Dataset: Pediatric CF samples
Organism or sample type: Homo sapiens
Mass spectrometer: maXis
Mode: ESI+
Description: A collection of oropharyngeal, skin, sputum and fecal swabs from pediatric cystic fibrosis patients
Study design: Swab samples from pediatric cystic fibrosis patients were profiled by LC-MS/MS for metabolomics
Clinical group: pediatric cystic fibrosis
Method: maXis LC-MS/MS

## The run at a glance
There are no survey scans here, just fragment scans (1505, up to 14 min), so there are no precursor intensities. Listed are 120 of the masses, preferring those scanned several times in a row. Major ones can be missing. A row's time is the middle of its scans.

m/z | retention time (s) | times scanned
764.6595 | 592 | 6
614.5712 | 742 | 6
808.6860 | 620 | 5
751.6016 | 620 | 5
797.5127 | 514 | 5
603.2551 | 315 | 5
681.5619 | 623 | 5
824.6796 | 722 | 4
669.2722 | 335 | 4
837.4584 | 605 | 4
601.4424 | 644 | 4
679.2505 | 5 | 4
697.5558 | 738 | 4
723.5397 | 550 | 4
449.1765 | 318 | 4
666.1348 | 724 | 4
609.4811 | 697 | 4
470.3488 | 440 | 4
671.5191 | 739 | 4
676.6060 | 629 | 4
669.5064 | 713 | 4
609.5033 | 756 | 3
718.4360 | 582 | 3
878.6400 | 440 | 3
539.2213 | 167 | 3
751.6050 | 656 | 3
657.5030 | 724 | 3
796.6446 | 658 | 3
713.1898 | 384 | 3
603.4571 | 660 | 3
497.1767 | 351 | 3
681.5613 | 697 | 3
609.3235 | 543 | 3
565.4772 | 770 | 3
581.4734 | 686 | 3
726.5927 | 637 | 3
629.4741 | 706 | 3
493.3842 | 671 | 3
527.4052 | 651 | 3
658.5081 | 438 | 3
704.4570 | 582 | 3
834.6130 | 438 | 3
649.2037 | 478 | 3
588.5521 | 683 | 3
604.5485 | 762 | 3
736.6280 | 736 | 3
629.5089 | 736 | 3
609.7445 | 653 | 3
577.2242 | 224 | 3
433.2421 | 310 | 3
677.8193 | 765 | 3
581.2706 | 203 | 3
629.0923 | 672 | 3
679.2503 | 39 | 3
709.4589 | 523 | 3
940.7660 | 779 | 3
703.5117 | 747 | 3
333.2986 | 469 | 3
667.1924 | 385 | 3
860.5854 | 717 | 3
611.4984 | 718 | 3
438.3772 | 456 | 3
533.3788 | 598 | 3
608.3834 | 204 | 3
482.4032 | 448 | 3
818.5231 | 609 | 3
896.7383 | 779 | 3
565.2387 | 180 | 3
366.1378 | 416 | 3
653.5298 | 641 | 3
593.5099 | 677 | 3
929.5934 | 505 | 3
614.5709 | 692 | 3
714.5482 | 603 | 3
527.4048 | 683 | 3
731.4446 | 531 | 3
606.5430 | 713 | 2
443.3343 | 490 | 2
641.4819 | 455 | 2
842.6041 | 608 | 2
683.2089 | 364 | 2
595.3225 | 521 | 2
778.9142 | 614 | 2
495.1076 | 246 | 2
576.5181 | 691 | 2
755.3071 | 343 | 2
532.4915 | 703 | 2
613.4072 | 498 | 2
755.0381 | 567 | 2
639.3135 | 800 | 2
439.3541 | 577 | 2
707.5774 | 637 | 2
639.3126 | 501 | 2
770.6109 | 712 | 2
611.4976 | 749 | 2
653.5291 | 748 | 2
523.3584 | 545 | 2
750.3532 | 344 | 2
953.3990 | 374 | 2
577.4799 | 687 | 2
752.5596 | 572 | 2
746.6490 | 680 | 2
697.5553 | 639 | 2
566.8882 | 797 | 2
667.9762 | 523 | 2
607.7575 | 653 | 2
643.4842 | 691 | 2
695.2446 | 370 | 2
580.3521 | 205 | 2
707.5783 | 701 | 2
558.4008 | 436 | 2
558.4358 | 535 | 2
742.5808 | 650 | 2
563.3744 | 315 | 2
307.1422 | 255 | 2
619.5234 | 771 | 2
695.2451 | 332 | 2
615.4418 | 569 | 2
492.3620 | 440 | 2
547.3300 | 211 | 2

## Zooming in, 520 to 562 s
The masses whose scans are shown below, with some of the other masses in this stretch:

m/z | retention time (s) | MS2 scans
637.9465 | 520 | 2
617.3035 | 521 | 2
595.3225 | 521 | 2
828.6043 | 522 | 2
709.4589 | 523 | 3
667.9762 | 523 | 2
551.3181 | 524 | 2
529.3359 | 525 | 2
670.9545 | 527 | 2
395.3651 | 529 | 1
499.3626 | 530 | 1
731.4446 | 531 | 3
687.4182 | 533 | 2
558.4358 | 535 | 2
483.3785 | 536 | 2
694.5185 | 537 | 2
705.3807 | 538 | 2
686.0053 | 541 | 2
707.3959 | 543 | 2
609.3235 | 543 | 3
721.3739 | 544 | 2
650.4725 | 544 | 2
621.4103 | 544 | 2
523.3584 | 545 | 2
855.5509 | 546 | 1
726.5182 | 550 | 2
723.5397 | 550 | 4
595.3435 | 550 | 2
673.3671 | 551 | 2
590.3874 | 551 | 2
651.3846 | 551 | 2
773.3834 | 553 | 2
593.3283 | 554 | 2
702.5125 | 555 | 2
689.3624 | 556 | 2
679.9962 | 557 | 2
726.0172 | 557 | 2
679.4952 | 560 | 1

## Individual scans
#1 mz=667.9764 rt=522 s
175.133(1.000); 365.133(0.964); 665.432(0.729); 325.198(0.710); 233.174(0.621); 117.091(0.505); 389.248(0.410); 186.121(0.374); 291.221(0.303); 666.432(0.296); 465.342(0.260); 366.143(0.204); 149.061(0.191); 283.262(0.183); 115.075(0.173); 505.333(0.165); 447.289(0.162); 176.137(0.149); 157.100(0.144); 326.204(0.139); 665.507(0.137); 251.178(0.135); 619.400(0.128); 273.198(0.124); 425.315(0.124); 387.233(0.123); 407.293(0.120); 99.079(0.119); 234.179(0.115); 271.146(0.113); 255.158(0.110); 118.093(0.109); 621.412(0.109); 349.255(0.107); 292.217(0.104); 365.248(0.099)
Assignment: Fragments with one fitting formula: 157.100 C12H13+, 117.091 C6H13O2+.

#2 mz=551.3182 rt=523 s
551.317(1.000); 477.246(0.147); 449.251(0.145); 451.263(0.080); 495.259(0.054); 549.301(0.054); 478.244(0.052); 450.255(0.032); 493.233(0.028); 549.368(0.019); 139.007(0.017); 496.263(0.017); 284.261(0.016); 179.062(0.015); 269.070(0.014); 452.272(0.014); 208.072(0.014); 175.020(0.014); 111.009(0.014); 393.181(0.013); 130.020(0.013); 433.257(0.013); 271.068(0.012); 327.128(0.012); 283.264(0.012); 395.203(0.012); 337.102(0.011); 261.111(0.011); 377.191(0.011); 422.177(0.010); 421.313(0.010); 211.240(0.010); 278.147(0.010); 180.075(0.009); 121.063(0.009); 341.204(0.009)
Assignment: Likely formula C28H48O9 ([M+Na]+, ion C28H48NaO9+). Another ion of the same compound would help confirm this.
Peak formulas, by exact mass:
121.063 = C6H10NaO+
175.020 = C4H8NaO6+
261.111 = C15H17O4+
377.191 = C19H30NaO6+
395.203 = C19H32NaO7+
421.313 = C22H45O7+
433.257 = C25H37O6+
451.263 = C23H40NaO7+
477.246 = C24H38NaO8+ loss of C4H10O
551.317 = precursor

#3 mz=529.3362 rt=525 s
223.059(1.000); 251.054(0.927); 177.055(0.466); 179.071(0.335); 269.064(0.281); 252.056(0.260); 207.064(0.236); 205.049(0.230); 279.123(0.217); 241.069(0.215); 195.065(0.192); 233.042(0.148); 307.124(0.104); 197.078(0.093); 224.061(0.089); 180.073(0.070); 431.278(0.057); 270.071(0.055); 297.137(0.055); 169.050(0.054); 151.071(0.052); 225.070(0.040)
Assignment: Appears at about the same time as scan 2, and together they fit one molecule, C28H48O9, as [M+Na]+ there and [M+H]+ here. That would make the ion C28H49O9+.
Peak formulas, by exact mass:
177.055 = C10H9O3+
195.065 = C10H11O4+
205.049 = C11H9O4+
207.064 = C11H11O4+
223.059 = C11H11O5+
251.054 = C12H11O6+
269.064 = C12H13O7+
431.278 = C26H39O5+

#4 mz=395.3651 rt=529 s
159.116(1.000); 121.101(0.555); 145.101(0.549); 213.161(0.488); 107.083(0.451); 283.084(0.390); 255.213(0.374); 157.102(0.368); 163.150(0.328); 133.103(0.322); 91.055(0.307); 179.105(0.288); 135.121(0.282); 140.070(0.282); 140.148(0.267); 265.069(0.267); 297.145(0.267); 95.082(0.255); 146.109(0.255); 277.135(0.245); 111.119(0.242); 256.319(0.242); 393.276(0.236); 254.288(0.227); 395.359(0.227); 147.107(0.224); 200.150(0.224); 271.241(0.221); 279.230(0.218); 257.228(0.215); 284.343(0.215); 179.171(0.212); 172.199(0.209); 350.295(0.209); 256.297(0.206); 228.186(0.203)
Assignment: Fragments with one fitting formula: 159.116 C12H15+, 145.101 C11H13+, 121.101 C9H13+, 91.055 C7H7+. Commonly read as 91.055 (benzyl or tropylium), though other structures fit. Tentative formulas, best first: C29H47+, score 0.25.

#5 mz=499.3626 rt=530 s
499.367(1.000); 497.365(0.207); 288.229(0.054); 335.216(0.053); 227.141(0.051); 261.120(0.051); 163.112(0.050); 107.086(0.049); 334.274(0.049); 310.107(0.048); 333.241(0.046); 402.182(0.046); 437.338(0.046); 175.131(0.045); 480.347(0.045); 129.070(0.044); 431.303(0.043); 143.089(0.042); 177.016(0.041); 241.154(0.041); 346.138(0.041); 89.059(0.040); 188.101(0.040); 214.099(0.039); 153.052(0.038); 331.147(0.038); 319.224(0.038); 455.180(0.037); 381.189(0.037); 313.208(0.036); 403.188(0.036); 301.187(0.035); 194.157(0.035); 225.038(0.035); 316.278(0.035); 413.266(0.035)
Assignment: Fragments with one fitting formula: 129.070 C10H9+, 107.086 C8H11+, 89.059 C4H9O2+. Commonly read as 89.059 (polyethylene glycol unit), though other structures fit.

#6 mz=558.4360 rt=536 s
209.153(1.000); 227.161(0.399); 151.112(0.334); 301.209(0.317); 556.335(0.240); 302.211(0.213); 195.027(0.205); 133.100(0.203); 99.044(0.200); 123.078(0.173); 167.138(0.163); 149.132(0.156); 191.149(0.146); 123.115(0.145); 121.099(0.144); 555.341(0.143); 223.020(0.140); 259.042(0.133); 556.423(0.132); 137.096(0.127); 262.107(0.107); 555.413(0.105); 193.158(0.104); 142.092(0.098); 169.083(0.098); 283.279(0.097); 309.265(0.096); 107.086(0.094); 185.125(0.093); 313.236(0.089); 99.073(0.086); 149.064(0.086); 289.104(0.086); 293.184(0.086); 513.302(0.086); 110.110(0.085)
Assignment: Best ion formula, uncertain: C31H60NO7+. This scan alone may not settle the call.
Peak formulas, by exact mass:
99.044 = C5H7O2+
133.100 = C10H13+
137.096 = C9H13O+
149.132 = C11H17+
151.112 = C10H15O+
193.158 = C13H21O+
195.027 = C9H7O5+
209.153 = C13H21O2+
302.211 = C19H28NO2+
313.236 = C18H33O4+

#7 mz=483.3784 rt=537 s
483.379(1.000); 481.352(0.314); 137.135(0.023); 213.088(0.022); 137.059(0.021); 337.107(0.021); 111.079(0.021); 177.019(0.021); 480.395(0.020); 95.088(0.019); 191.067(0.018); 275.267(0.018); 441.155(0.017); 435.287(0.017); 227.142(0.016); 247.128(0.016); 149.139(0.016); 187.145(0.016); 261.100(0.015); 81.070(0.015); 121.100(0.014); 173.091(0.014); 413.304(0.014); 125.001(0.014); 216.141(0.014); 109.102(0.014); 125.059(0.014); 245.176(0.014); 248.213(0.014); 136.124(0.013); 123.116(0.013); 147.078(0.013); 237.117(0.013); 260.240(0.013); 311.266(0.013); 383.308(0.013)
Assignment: Best ion formula, uncertain: C30H52NaO3+. This scan alone may not settle the call.

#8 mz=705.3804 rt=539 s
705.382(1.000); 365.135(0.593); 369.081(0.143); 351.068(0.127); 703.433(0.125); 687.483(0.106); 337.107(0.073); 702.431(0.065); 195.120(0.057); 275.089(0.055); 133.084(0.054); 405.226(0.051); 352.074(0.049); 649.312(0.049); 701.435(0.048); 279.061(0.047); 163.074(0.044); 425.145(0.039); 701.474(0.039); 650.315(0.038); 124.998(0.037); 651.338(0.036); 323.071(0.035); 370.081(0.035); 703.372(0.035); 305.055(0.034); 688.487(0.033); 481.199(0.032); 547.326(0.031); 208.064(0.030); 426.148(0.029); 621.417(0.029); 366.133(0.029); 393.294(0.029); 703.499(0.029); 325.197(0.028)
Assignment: Best ion formula, uncertain: C36H58NaO12+.
Peak formulas, by exact mass:
163.074 = C10H11O2+
275.089 = C13H16NaO5+
323.071 = C13H16NaO8+
325.197 = C16H30NaO5+
337.107 = C20H17O5+
351.068 = C14H16NaO9+
369.081 = C16H17O10+
405.226 = C23H33O6+
425.145 = C20H25O10+
547.326 = C31H47O8+
705.382 = precursor

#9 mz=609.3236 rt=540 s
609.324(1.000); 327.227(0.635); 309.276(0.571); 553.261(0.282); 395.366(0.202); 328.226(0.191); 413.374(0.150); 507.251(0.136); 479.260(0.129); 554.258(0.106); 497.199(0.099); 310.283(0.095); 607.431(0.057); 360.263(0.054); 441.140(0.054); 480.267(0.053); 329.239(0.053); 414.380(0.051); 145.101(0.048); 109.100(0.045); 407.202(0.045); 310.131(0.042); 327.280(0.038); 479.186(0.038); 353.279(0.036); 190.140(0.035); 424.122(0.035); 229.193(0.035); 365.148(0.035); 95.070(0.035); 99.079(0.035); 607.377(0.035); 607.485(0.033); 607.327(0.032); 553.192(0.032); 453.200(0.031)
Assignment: Precursor loses C4H8 to 553.261. Fragments with one fitting formula: 145.101 C11H13+.

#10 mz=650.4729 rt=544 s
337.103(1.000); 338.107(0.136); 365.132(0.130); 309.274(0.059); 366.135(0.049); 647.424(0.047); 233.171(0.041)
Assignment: Best ion formula, uncertain: C34H69NO8P+. This scan alone may not settle the call.
Peak formulas, by exact mass:
337.103 = C13H22O8P+

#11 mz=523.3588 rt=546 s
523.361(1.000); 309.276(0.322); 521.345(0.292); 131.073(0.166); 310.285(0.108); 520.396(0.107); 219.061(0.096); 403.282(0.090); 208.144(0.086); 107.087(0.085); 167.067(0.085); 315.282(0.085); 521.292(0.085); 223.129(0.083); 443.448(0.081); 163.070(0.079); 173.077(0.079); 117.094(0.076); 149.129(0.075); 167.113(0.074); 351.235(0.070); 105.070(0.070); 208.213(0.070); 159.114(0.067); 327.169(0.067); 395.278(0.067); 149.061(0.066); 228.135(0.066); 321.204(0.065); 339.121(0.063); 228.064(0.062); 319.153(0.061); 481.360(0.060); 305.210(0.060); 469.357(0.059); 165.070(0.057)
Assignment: Best ion formula, uncertain: C28H52NaO7+. This scan alone may not settle the call.

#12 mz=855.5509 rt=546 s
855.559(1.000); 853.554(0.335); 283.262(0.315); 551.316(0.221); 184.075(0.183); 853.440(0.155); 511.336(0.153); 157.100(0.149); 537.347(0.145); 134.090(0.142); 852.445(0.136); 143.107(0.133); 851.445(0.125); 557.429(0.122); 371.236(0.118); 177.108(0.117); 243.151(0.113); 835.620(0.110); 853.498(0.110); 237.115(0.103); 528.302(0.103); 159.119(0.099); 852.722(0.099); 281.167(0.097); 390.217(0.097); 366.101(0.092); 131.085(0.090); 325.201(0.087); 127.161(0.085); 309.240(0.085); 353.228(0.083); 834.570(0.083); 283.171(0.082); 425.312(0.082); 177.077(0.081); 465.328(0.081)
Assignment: Fragments with one fitting formula: 157.100 C12H13+, 131.085 C10H11+.

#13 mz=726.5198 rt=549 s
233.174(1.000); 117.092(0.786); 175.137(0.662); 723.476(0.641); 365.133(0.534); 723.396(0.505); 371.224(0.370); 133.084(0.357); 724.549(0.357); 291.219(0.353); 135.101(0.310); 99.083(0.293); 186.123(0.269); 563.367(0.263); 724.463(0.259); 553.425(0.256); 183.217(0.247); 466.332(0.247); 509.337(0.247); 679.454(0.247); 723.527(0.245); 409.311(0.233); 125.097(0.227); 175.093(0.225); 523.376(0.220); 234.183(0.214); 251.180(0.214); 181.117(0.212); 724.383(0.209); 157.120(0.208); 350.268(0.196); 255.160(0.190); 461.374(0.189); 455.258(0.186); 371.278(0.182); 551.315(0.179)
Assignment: Fragments with one fitting formula: 135.101 C6H15O3+.

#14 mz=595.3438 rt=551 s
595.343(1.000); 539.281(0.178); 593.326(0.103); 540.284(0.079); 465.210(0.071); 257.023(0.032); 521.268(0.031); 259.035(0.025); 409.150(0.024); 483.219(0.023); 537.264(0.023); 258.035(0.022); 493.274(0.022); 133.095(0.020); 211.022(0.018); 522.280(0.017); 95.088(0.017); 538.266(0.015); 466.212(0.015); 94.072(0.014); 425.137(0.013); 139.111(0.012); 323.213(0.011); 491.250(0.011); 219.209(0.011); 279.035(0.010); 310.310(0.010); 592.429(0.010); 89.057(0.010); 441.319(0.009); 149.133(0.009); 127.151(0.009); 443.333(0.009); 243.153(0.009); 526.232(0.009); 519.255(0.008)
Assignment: Precursor loses C4H8 to 539.281. Fragments with one fitting formula: 139.111 C9H15O+.

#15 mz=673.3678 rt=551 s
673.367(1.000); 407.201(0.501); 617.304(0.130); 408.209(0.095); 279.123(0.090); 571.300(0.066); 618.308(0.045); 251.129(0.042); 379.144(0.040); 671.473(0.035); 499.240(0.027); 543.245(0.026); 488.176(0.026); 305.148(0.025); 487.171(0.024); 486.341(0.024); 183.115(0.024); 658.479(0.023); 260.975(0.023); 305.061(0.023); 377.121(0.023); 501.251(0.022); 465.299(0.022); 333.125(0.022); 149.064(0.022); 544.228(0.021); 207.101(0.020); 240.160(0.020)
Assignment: Precursor loses C4H8 to 617.304. Tentative formulas, best first: C36H53N2O10+, score 0.08.

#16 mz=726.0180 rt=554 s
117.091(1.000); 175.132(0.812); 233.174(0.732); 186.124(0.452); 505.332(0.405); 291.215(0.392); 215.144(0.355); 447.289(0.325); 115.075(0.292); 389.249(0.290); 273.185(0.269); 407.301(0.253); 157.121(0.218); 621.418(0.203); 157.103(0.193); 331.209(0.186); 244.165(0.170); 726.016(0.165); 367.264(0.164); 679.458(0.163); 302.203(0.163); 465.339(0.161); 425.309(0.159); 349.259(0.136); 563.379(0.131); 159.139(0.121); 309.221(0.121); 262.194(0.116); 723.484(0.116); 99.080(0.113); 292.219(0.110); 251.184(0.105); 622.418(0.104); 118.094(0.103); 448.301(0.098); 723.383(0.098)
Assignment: Fragments with one fitting formula: 117.091 C6H13O2+, 99.080 C6H11O+.

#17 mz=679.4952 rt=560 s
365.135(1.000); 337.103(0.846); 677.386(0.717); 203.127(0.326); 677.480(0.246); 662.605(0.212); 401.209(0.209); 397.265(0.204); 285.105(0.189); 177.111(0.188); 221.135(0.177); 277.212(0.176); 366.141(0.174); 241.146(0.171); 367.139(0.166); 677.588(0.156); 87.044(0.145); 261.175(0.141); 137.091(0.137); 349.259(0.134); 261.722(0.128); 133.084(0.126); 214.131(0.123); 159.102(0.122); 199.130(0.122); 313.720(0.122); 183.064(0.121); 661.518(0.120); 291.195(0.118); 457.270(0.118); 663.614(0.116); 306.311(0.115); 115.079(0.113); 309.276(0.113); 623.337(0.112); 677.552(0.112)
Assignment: Fragments with one fitting formula: 159.102 C8H15O3+, 87.044 C4H7O2+.

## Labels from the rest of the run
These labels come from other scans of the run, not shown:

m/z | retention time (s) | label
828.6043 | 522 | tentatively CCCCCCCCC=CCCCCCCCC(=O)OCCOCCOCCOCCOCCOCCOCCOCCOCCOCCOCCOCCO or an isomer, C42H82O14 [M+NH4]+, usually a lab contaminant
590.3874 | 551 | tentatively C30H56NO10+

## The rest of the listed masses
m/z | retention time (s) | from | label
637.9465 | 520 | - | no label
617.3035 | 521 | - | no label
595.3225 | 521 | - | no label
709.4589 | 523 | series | probably an ethoxylated polymer, one of a series with steps of C2H4O
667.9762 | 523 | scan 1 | no label
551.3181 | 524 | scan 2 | probably C28H48O9 [M+Na]+
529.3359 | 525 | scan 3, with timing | probably [M+H]+ of the molecule that gives 551.3181 (C28H48O9)
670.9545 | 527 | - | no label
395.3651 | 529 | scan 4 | no label
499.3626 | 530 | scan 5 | no label
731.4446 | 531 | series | probably an ethoxylated polymer, one of a series with steps of C2H4O
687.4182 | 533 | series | probably an ethoxylated polymer, one of a series with steps of C2H4O
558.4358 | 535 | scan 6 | tentatively C31H60NO7+
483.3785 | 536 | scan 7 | tentatively C30H52NaO3+
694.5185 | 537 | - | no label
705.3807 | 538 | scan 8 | tentatively C36H58NaO12+
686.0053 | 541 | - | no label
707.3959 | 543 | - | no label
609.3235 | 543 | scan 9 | no label
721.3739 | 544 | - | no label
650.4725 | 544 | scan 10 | tentatively C34H69NO8P+
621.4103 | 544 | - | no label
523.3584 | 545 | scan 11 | tentatively C28H52NaO7+
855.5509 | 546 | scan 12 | no label
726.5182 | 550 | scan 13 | no label
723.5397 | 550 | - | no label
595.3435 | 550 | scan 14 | no label
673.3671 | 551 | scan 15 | no label
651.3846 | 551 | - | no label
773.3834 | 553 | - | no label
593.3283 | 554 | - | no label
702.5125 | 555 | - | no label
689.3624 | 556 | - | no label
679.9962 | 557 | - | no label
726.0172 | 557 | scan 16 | no label
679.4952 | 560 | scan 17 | no label

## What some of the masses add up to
- At 524 s, 2 masses probably come from one molecule, C28H48O9: 551.3181 [M+Na]+ and 529.3359 [M+H]+.